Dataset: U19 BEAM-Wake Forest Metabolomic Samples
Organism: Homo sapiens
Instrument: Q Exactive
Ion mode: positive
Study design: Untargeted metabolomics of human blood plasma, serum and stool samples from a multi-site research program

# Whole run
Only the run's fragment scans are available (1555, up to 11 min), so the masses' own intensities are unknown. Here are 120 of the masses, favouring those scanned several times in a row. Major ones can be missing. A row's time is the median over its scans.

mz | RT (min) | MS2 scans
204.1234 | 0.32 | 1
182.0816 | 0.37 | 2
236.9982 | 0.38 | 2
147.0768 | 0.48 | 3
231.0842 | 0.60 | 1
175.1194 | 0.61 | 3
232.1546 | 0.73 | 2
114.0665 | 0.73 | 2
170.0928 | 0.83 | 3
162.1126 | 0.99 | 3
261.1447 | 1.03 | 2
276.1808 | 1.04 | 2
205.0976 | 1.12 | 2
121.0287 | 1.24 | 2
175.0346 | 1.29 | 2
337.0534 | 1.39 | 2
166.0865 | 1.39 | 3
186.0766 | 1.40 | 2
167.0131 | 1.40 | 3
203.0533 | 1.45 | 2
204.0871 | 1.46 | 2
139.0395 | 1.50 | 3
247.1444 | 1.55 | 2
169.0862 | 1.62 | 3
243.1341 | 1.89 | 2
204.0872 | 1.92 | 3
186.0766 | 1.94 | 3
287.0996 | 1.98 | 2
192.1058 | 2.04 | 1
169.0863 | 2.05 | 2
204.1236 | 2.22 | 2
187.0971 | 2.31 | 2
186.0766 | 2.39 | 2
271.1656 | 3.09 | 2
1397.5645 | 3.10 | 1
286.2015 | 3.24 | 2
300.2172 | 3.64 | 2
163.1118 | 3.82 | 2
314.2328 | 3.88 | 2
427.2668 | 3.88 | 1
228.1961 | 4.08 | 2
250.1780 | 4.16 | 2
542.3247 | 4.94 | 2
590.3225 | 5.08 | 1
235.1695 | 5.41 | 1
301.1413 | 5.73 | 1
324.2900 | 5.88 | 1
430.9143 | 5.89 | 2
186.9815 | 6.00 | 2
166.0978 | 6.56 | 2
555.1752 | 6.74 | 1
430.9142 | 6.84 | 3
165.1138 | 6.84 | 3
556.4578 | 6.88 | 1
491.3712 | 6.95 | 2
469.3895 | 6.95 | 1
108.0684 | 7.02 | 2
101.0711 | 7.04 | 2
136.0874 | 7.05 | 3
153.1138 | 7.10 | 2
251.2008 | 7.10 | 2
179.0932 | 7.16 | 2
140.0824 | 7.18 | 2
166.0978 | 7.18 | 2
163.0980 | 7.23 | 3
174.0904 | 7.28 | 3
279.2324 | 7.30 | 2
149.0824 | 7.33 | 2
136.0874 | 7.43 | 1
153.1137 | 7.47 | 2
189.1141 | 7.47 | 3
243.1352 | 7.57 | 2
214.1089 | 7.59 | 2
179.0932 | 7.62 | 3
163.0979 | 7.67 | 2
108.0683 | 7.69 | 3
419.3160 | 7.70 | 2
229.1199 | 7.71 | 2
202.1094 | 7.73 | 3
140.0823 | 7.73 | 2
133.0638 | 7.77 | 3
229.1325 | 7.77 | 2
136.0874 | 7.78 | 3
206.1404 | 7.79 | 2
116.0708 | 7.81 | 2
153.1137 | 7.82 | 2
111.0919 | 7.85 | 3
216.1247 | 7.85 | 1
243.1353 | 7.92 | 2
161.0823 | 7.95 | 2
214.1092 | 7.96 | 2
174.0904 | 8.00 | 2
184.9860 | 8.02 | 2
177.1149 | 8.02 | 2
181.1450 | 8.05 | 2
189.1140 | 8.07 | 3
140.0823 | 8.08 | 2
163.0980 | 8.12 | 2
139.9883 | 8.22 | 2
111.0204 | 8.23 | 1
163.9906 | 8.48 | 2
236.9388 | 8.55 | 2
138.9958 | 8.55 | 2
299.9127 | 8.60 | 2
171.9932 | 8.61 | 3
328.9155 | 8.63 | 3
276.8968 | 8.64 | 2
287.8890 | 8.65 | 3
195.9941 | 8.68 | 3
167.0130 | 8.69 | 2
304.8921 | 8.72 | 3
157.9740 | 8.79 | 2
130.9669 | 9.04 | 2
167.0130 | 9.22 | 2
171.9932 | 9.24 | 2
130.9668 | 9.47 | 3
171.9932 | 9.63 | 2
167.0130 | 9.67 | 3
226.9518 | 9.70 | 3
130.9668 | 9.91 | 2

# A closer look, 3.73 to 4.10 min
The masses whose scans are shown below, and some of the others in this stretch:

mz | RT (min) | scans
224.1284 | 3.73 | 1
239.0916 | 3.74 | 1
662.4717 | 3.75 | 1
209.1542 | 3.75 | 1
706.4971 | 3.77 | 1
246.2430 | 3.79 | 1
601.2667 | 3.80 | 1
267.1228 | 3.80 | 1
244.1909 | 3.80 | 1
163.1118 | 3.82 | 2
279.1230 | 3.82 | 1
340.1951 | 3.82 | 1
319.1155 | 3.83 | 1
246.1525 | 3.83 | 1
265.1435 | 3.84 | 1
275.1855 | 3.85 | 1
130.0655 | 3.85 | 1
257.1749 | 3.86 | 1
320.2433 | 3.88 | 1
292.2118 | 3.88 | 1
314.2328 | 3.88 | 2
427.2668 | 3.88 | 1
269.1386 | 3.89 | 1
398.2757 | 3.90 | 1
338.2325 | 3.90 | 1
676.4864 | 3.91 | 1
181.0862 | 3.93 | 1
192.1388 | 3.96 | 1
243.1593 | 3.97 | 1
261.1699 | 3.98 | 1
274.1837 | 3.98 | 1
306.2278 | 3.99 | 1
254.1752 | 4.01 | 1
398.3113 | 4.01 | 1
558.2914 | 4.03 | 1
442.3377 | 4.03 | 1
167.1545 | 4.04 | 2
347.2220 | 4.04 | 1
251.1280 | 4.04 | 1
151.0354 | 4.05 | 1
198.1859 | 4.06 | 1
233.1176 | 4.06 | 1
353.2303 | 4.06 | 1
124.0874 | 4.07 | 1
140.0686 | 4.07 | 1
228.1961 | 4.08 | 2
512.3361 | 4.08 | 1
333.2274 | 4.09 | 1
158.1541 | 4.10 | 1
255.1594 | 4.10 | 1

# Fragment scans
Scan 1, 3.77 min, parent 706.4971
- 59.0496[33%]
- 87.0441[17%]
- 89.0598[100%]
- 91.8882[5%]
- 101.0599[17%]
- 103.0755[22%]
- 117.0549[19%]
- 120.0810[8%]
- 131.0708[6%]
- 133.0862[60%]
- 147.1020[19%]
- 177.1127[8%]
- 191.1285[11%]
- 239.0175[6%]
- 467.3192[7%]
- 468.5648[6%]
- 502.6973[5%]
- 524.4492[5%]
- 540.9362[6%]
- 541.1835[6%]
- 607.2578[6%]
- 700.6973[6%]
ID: Best ion formula, uncertain: C33H72NO14+.
Ranked candidates for C33H68O14 [M+NH4]+: CCCCCCOCCOCCOCCOCCOCCOCCOCCOCCOCCOCCOCCOCCOCCOC (in silico), p=0.12; none of these, p=0.88
Peak formulas, by exact mass: 59.0496: C3H7O+; 87.0441: C4H7O2+; 89.0598: C4H9O2+; 101.0599: C5H9O2+; 103.0755: C5H11O2+; 117.0549: C5H9O3+; 131.0708: C6H11O3+; 133.0862: C6H13O3+; 147.1020: C7H15O3+; 177.1127: C8H17O4+; 191.1285: C9H19O4+

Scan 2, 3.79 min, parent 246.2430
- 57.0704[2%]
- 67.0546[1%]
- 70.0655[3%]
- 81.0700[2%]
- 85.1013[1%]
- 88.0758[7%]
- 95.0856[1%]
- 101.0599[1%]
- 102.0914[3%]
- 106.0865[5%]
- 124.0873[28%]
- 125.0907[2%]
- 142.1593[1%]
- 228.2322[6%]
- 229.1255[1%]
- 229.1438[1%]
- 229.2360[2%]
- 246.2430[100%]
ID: Ion formula C14H32NO2+; adduct and structure open.

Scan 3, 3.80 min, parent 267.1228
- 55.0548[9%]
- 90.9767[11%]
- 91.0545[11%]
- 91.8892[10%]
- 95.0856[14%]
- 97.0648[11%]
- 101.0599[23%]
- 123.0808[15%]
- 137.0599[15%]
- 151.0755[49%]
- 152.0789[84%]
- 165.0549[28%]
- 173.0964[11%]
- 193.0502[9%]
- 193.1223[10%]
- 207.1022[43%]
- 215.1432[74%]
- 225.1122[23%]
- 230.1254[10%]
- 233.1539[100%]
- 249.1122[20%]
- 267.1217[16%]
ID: Best ion formula, uncertain: C14H19O5+.
Peak formulas, by exact mass: 55.0548: C4H7+; 91.0545: C7H7+; 95.0856: C7H11+; 97.0648: C6H9O+; 101.0599: C5H9O2+; 123.0808: C8H11O+; 137.0599: C8H9O2+; 151.0755: C9H11O2+; 165.0549: C9H9O3+; 173.0964: C12H13O+ (loss of C2H6O4); 193.0502: C10H9O4+ (loss of C4H10O); 193.1223: C12H17O2+ (loss of C2H2O3); 207.1022: C12H15O3+ (loss of C2H4O2); 225.1122: C12H17O4+ (loss of C2H2O); 249.1122: C14H17O4+ (loss of H2O); 267.1217: precursor

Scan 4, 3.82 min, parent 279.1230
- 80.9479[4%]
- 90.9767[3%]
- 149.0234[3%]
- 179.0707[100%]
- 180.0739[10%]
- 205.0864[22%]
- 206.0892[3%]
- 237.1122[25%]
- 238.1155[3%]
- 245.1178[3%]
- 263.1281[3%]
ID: Ion C15H19O5+, likely [M+H]+ of C15H18O5; structure open.
Peak formulas, by exact mass: 179.0707: C10H11O3+; 205.0864: C12H13O3+ (loss of C3H6O2); 237.1122: C13H17O4+ (loss of C2H2O)

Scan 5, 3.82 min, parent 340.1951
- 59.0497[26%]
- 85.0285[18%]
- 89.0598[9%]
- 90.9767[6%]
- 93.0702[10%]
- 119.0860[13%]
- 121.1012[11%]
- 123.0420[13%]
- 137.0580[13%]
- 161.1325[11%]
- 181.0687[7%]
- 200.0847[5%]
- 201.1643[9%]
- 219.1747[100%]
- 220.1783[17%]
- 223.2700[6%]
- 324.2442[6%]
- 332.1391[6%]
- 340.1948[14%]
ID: By mass alone: 161.1325 C12H17+, 121.1012 C9H13+, 119.0860 C9H11+, 93.0702 C7H9+, 89.0598 C4H9O2+, 85.0285 C4H5O2+, 59.0497 C3H7O+. Formula candidates: C18H30NO3S+, score 0.14.

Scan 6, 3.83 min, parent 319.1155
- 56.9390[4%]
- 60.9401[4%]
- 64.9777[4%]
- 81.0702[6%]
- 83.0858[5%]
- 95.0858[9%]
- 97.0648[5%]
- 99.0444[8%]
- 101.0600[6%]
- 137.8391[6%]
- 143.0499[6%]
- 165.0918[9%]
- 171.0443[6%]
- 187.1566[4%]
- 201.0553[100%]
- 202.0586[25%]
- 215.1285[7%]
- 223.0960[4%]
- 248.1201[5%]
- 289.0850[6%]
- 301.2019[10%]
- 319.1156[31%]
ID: Best ion formula, uncertain: C15H20NaO6+.
Peak formulas, by exact mass: 81.0702: C6H9+; 83.0858: C6H11+; 95.0858: C7H11+; 97.0648: C6H9O+; 99.0444: C5H7O2+; 101.0600: C5H9O2+; 143.0499: C10H7O+; 165.0918: C10H13O2+; 171.0443: C11H7O2+; 201.0553: C12H9O3+; 215.1285: C11H19O4+; 223.0960: C12H15O4+ (loss of C3H5NaO2); 319.1156: precursor

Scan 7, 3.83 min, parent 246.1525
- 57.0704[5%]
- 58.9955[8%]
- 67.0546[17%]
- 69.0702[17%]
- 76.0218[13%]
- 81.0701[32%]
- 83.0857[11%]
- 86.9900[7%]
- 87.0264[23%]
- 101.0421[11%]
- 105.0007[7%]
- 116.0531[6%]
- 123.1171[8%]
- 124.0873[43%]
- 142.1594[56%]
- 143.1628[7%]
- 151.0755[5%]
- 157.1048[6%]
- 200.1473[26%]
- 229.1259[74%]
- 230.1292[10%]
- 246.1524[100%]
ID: Tentatively 2-octyl-1,3-thiazolidine-4-carboxylic acid, CCCCCCCCC1NC(C(=O)O)CS1 (C12H23NO2S, [M+H]+). Likely class: Carboxylic acids and derivatives.
Ranked candidates for C12H23NO2S [M+H]+: 2-octyl-1,3-thiazolidine-4-carboxylic acid, CCCCCCCCC1NC(C(=O)O)CS1, p=0.67; 2-heptyl-2-methyl-1,3-thiazolidine-4-carboxylic acid, CCCCCCCC1(C)NC(C(=O)O)CS1, p=0.03; none of these, p=0.30
Peak formulas, by exact mass: 57.0704: C4H9+; 58.9955: C2H3S+; 67.0546: C5H7+; 69.0702: C5H9+; 76.0218: C2H6NS+; 81.0701: C6H9+; 83.0857: C6H11+; 86.9900: C3H3OS+; 87.0264: C4H7S+; 101.0421: C5H9S+; 105.0007: C3H5O2S+; 116.0531: C5H10NS+; 123.1171: C9H15+; 142.1594: C9H20N+; 157.1048: C9H17S+ (loss of C3H7NO2); 200.1473: C11H22NS+ (loss of CH2O2); 229.1259: C12H21O2S+ (loss of NH3); 246.1524: precursor

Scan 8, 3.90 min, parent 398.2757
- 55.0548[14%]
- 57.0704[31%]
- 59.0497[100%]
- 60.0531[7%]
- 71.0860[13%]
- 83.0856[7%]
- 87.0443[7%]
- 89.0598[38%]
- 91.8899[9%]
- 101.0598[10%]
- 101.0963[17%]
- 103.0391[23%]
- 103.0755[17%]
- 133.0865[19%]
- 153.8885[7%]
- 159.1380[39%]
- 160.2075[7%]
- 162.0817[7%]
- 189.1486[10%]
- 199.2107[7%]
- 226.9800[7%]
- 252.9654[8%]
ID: Ion C18H40NO8+, likely [M+NH4]+ of C18H36O8; structure open. Likely class: Carboxylic acids and derivatives.
Peak formulas, by exact mass: 55.0548: C4H7+; 57.0704: C4H9+; 59.0497: C3H7O+; 71.0860: C5H11+; 83.0856: C6H11+; 87.0443: C4H7O2+; 89.0598: C4H9O2+; 101.0598: C5H9O2+; 101.0963: C6H13O+; 103.0391: C4H7O3+; 103.0755: C5H11O2+; 133.0865: C6H13O3+; 159.1380: C9H19O2+; 189.1486: C10H21O3+

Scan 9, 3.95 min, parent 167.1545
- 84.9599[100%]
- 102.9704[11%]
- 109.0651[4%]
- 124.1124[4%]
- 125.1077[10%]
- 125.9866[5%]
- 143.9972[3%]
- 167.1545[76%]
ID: Best ion formula, uncertain: C10H19N2+. The call may need more than this one scan. Much of the strong signal is not assigned to this ion.

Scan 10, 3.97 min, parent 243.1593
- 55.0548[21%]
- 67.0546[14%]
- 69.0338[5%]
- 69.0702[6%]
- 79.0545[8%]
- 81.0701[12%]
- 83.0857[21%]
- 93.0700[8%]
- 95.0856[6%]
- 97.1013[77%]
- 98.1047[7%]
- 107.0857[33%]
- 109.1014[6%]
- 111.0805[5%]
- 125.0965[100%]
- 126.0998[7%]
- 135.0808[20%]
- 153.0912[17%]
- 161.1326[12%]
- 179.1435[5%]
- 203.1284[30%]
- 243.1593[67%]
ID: Ion formula C13H23O4+; adduct and structure open.
Peak formulas, by exact mass: 55.0548: C4H7+; 67.0546: C5H7+; 69.0338: C4H5O+; 69.0702: C5H9+; 79.0545: C6H7+; 81.0701: C6H9+; 83.0857: C6H11+; 93.0700: C7H9+; 95.0856: C7H11+; 97.1013: C7H13+; 107.0857: C8H11+; 109.1014: C8H13+; 111.0805: C7H11O+; 125.0965: C8H13O+; 153.0912: C9H13O2+ (loss of C4H10O2); 161.1326: C12H17+; 179.1435: C12H19O+ (loss of CH2O2 + H2O); 203.1284: C10H19O4+ (loss of C3H4); 243.1593: precursor

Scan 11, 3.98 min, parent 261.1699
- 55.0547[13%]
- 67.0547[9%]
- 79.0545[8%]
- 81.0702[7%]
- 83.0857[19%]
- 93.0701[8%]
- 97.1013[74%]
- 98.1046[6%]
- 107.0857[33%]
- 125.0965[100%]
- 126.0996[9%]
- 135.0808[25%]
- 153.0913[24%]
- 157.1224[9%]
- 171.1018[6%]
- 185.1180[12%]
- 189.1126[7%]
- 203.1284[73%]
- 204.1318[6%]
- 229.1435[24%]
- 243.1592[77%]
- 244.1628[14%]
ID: Ion C13H25O5+, likely [M+H]+ of C13H24O5; structure open. Likely class: Fatty Acyls.
Ranked candidates for C13H24O5 [M+H]+: 9-O-(3-hydroxypropyl) 1-O-methyl nonanedioate, COC(=O)CCCCCCCC(=O)OCCCO (in silico), p=0.15; 9-(4-hydroxybutoxy)-9-oxononanoic acid, O=C(O)CCCCCCCC(=O)OCCCCO, p=0.04; none of these, p=0.81
Peak formulas, by exact mass: 55.0547: C4H7+; 67.0547: C5H7+; 79.0545: C6H7+; 81.0702: C6H9+; 83.0857: C6H11+; 93.0701: C7H9+; 97.1013: C7H13+; 107.0857: C8H11+; 125.0965: C8H13O+; 135.0808: C9H11O+; 157.1224: C9H17O2+; 171.1018: C9H15O3+ (loss of C4H10O2); 185.1180: C10H17O3+ (loss of C3H8O2); 189.1126: C9H17O4+ (loss of C4H8O); 203.1284: C10H19O4+ (loss of C3H6O); 229.1435: C12H21O4+ (loss of CH4O); 243.1592: C13H23O4+ (loss of H2O)

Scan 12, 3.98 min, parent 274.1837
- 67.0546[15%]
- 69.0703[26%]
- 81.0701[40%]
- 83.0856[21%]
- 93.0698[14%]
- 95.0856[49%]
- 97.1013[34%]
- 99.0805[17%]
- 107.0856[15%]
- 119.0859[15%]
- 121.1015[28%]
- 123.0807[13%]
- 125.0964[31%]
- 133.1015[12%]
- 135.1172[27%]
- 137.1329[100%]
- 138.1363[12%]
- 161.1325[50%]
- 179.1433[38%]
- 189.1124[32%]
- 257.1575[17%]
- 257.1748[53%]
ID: Ion formula C14H28NO2S+; adduct and structure open. A better scan would help confirm this.
Peak formulas, by exact mass: 67.0546: C5H7+; 69.0703: C5H9+; 81.0701: C6H9+; 83.0856: C6H11+; 93.0698: C7H9+; 95.0856: C7H11+; 97.1013: C7H13+; 99.0805: C6H11O+; 107.0856: C8H11+; 119.0859: C9H11+; 121.1015: C9H13+; 123.0807: C8H11O+; 125.0964: C8H13O+; 133.1015: C10H13+; 135.1172: C10H15+; 137.1329: C10H17+; 161.1325: C12H17+; 179.1433: C12H19O+; 257.1575: C14H25O2S+ (loss of NH3)

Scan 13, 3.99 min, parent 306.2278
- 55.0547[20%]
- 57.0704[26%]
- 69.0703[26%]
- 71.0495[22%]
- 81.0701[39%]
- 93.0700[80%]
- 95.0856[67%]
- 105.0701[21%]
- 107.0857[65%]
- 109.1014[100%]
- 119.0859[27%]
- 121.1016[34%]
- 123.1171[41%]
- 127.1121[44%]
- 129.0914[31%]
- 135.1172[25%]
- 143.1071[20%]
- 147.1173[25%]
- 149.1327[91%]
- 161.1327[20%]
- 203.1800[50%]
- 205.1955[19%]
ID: Ion C15H32NO5+, likely [M+NH4]+ of C15H28O5; structure open. A better scan would help confirm this.
Ranked candidates for C15H28O5 [M+NH4]+: neopentyl glycol sebacate, CC(C)(CO)COC(=O)CCCCCCCCC(=O)O, p=0.39; none of these, p=0.61
Peak formulas, by exact mass: 55.0547: C4H7+; 57.0704: C4H9+; 69.0703: C5H9+; 71.0495: C4H7O+; 81.0701: C6H9+; 93.0700: C7H9+; 95.0856: C7H11+; 105.0701: C8H9+; 107.0857: C8H11+; 109.1014: C8H13+; 119.0859: C9H11+; 121.1016: C9H13+; 123.1171: C9H15+; 127.1121: C8H15O+; 129.0914: C7H13O2+; 135.1172: C10H15+; 143.1071: C8H15O2+; 147.1173: C11H15+; 149.1327: C11H17+; 161.1327: C12H17+

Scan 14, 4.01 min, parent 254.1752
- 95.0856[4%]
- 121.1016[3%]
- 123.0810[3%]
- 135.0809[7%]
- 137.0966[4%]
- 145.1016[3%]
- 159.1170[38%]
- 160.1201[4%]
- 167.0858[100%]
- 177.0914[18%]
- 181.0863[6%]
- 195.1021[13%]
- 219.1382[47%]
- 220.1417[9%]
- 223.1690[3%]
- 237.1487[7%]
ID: Ion C14H24NO3+, likely [M+NH4]+ of C14H20O3; structure open.
Peak formulas, by exact mass: 135.0809: C9H11O+; 159.1170: C12H15+; 177.0914: C11H13O2+; 181.0863: C10H13O3+ (loss of C4H11N); 195.1021: C11H15O3+ (loss of C3H9N); 219.1382: C14H19O2+ (loss of H2O + NH3); 237.1487: C14H21O3+ (loss of NH3)

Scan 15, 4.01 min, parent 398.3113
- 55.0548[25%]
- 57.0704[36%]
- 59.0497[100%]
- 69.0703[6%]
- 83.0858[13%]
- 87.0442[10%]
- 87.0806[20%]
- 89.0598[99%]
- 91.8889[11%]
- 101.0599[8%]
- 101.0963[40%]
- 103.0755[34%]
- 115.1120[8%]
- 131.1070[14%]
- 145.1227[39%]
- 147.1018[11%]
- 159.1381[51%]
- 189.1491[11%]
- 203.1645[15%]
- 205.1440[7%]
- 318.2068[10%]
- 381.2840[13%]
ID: Ion C19H44NO7+, likely [M+NH4]+ of C19H40O7; structure open. Likely class: Organooxygen compounds.
Ranked candidates for C19H40O7 [M+NH4]+: CCCCOCCOCCOCCOCCOCCOCCOCCC, p=0.11; none of these, p=0.89
Peak formulas, by exact mass: 55.0548: C4H7+; 57.0704: C4H9+; 59.0497: C3H7O+; 69.0703: C5H9+; 83.0858: C6H11+; 87.0442: C4H7O2+; 87.0806: C5H11O+; 89.0598: C4H9O2+; 101.0599: C5H9O2+; 101.0963: C6H13O+; 103.0755: C5H11O2+; 115.1120: C7H15O+; 131.1070: C7H15O2+; 145.1227: C8H17O2+; 147.1018: C7H15O3+; 159.1381: C9H19O2+; 189.1491: C10H21O3+; 203.1645: C11H23O3+; 205.1440: C10H21O4+

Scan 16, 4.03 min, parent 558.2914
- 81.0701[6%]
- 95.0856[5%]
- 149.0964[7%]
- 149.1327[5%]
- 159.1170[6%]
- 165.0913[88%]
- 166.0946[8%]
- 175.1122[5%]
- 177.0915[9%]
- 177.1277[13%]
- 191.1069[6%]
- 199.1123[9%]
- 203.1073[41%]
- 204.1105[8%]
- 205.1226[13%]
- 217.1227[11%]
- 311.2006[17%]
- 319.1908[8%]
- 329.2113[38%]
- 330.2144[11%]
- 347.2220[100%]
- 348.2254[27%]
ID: Ion C27H44NO11+, likely [M+NH4]+ of C27H40O11; structure open.
Peak formulas, by exact mass: 81.0701: C6H9+; 95.0856: C7H11+; 149.0964: C10H13O+; 149.1327: C11H17+; 159.1170: C12H15+; 165.0913: C10H13O2+; 175.1122: C12H15O+; 177.0915: C11H13O2+; 177.1277: C12H17O+; 191.1069: C12H15O2+; 199.1123: C14H15O+; 203.1073: C13H15O2+; 205.1226: C13H17O2+; 217.1227: C14H17O2+; 319.1908: C19H27O4+; 329.2113: C21H29O3+; 347.2220: C21H31O4+

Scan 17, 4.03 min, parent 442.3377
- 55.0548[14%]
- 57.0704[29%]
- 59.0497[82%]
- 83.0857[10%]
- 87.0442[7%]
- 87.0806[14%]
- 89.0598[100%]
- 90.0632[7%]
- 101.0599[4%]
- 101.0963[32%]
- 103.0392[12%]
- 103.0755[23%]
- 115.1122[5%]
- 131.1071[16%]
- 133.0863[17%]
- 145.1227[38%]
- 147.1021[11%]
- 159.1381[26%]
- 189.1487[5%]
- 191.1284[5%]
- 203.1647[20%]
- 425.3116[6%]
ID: Ion C21H48NO8+, likely [M+NH4]+ of C21H44O8; structure open.
Ranked candidates for C21H44O8 [M+NH4]+: CCCCOCCOCCOCCOCCOCCOCCOCCOCCC (in silico), p=0.07; CCCCOCCOCCOCCOCCOCCOCCOCCOC(C)C, p=0.05; none of these, p=0.88
Peak formulas, by exact mass: 55.0548: C4H7+; 57.0704: C4H9+; 59.0497: C3H7O+; 83.0857: C6H11+; 87.0442: C4H7O2+; 87.0806: C5H11O+; 89.0598: C4H9O2+; 101.0599: C5H9O2+; 101.0963: C6H13O+; 103.0392: C4H7O3+; 103.0755: C5H11O2+; 115.1122: C7H15O+; 131.1071: C7H15O2+; 133.0863: C6H13O3+; 145.1227: C8H17O2+; 147.1021: C7H15O3+; 159.1381: C9H19O2+; 189.1487: C10H21O3+; 191.1284: C9H19O4+; 203.1647: C11H23O3+; 425.3116: C21H45O8+ (loss of NH3)

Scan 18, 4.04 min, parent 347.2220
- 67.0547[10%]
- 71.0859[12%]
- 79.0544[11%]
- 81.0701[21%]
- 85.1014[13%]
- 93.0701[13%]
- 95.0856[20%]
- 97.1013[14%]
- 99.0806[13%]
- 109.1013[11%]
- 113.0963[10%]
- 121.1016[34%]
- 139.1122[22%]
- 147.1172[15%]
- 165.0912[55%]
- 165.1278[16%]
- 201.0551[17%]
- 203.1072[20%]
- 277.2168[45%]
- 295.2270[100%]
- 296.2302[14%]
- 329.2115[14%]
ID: Ion formula C21H31O4+; adduct and structure open.
Peak formulas, by exact mass: 67.0547: C5H7+; 71.0859: C5H11+; 79.0544: C6H7+; 81.0701: C6H9+; 85.1014: C6H13+; 93.0701: C7H9+; 95.0856: C7H11+; 97.1013: C7H13+; 99.0806: C6H11O+; 109.1013: C8H13+; 113.0963: C7H13O+; 121.1016: C9H13+; 139.1122: C9H15O+; 147.1172: C11H15+; 165.0912: C10H13O2+; 165.1278: C11H17O+; 203.1072: C13H15O2+; 277.2168: C18H29O2+ (loss of C3H2O2); 329.2115: C21H29O3+ (loss of H2O)

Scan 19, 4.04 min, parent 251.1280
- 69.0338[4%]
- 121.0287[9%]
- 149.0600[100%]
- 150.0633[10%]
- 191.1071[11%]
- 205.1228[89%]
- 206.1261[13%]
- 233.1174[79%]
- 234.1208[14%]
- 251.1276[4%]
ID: Ion C14H19O4+, likely [M+H]+ of C14H18O4; structure open. Likely class: Organooxygen compounds.
Ranked candidates for C14H18O4 [M+H]+: 5-(4-ethoxyphenyl)-3-methyl-5-oxopentanoic acid, CCOc1ccc(C(=O)CC(C)CC(=O)O)cc1, p=0.22; 6-(4-ethoxyphenyl)-6-oxohexanoic acid, CCOc1ccc(C(=O)CCCCC(=O)O)cc1, p=0.17; none of these, p=0.61
Peak formulas, by exact mass: 69.0338: C4H5O+; 121.0287: C7H5O2+; 149.0600: C9H9O2+; 191.1071: C12H15O2+ (loss of C2H4O2); 205.1228: C13H17O2+ (loss of CH2O2); 233.1174: C14H17O3+ (loss of H2O); 251.1276: precursor

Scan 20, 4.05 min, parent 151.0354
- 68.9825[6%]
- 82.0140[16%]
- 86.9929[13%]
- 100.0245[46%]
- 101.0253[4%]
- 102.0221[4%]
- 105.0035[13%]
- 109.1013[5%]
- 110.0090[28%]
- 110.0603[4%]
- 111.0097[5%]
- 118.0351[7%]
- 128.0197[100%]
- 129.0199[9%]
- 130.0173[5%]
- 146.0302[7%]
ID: Probably not a sample metabolite as such: magnesium adduct ion, MgC5H7N2O2+.

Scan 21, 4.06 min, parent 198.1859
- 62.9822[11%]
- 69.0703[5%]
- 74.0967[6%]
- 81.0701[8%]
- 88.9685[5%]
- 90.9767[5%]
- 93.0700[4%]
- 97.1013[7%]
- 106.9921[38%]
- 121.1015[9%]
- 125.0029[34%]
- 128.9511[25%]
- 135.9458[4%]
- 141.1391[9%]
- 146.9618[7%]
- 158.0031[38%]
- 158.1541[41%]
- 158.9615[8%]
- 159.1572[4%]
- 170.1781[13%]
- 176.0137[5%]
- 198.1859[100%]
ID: Best ion formula, uncertain: C12H24NO+. The call may need more than this one scan. Much of the strong signal is not assigned to this ion.

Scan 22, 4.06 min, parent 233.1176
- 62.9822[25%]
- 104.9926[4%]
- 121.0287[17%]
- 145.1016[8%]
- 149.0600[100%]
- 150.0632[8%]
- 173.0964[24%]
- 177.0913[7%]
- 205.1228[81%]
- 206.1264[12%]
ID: Appears at about the same time as scan 19, and together they fit one molecule, C14H18O4, as [M+H]+ there and [M+H-H2O]+ here. That would make the ion C14H17O3+.
Peak formulas, by exact mass: 121.0287: C7H5O2+; 145.1016: C11H13+ (loss of C3H4O3); 149.0600: C9H9O2+ (loss of C5H8O); 173.0964: C12H13O+ (loss of C2H4O2); 177.0913: C11H13O2+ (loss of C3H4O); 205.1228: C13H17O2+ (loss of CO)

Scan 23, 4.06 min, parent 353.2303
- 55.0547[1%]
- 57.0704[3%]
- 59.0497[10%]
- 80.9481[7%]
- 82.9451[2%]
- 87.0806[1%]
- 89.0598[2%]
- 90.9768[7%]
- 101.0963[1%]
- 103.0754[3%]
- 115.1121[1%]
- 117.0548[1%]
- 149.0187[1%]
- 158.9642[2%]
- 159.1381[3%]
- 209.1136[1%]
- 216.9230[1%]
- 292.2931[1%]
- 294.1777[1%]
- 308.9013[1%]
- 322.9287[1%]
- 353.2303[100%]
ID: Ion C18H34NaO5+, likely [M+Na]+ of C18H34O5; structure open. A better scan would help confirm this.
Peak formulas, by exact mass: 55.0547: C4H7+; 57.0704: C4H9+; 59.0497: C3H7O+; 87.0806: C5H11O+; 101.0963: C6H13O+; 103.0754: C5H11O2+; 115.1121: C7H15O+; 117.0548: C5H9O3+; 159.1381: C9H19O2+; 353.2303: precursor

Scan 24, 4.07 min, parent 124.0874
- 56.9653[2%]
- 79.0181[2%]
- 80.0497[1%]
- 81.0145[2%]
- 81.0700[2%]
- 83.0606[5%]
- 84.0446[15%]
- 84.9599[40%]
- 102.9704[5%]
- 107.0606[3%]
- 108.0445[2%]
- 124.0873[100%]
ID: Best ion formula, uncertain: C6H10N3+. Possibly formed in the source.

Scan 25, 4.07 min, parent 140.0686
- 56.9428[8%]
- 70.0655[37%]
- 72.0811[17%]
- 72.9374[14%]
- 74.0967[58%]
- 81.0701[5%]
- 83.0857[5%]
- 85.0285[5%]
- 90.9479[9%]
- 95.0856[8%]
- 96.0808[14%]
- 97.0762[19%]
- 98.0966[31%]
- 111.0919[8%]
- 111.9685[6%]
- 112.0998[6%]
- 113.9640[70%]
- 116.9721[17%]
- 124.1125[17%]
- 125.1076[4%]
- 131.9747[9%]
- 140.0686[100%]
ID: By mass alone: 72.0811 C4H10N+, 70.0655 C4H8N+.

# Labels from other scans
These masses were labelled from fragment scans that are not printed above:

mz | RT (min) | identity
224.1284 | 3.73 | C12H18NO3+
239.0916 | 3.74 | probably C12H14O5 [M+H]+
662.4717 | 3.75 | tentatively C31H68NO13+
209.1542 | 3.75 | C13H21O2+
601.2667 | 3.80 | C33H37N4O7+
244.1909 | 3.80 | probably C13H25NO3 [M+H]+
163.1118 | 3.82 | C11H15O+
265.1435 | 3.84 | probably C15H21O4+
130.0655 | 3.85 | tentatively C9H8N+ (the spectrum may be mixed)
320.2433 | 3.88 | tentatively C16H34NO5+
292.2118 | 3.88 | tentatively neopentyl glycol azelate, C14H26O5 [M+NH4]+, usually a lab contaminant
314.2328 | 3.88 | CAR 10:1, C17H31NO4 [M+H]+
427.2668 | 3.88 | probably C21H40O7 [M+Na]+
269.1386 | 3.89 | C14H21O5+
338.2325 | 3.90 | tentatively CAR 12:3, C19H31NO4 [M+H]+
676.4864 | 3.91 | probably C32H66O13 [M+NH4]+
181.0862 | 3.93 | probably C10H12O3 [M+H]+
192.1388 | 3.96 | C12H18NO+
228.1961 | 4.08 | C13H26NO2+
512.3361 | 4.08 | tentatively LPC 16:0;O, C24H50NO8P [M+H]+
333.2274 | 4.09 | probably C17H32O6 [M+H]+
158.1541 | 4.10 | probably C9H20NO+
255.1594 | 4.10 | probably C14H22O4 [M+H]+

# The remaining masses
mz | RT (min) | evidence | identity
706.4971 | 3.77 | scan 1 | tentatively C33H72NO14+
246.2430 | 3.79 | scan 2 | probably C14H32NO2+
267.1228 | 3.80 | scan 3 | tentatively C14H19O5+
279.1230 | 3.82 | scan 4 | probably C15H18O5 [M+H]+
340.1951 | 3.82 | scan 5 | unassigned
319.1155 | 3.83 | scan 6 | tentatively C15H20NaO6+
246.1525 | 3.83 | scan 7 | tentatively 2-octyl-1,3-thiazolidine-4-carboxylic acid, C12H23NO2S [M+H]+
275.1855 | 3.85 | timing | probably [M+H]+ of the molecule that gives 292.2118 (tentatively neopentyl glycol azelate), usually a lab contaminant
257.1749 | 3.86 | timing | probably [M+H-H2O]+ of the molecule that gives 292.2118 (tentatively neopentyl glycol azelate), usually a lab contaminant
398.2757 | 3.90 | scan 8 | probably C18H36O8 [M+NH4]+
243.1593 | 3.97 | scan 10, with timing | probably [M+H-H2O]+ of the molecule that gives 261.1699 (C13H24O5)
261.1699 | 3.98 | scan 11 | probably C13H24O5 [M+H]+
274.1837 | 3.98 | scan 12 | probably C14H28NO2S+
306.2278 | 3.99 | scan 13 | probably C15H28O5 [M+NH4]+
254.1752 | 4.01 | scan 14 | probably C14H20O3 [M+NH4]+
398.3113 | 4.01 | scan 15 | probably C19H40O7 [M+NH4]+
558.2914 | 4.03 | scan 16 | probably C27H40O11 [M+NH4]+
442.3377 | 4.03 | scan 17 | probably C21H44O8 [M+NH4]+
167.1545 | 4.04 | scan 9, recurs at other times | tentatively C10H19N2+ (the spectrum may be mixed) (perhaps background, or a peak's tail)
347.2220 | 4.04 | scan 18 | C21H31O4+
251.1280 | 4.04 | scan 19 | probably C14H18O4 [M+H]+
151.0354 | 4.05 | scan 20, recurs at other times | probably a magnesium adduct ion (perhaps background, or a peak's tail)
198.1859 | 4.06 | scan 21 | tentatively C12H24NO+ (the spectrum may be mixed)
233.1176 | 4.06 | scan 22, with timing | probably [M+H-H2O]+ of the molecule that gives 251.1280 (C14H18O4)
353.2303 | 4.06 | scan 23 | probably C18H34O5 [M+Na]+
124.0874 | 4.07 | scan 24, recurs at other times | tentatively C6H10N3+ (perhaps background, or a peak's tail)
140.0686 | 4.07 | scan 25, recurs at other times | unassigned (perhaps background, or a peak's tail)

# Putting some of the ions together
- At 3.88 min, 3 masses probably come from one molecule, tentatively neopentyl glycol azelate (C14H26O5), usually a lab contaminant: 292.2118 [M+NH4]+, 275.1855 [M+H]+ and 257.1749 [M+H-H2O]+.
- At 3.98 min, 2 masses probably come from one molecule, C13H24O5: 261.1699 [M+H]+ and 243.1593 [M+H-H2O]+.
- At 4.04 min, 2 masses probably come from one molecule, C14H18O4: 251.1280 [M+H]+ and 233.1176 [M+H-H2O]+.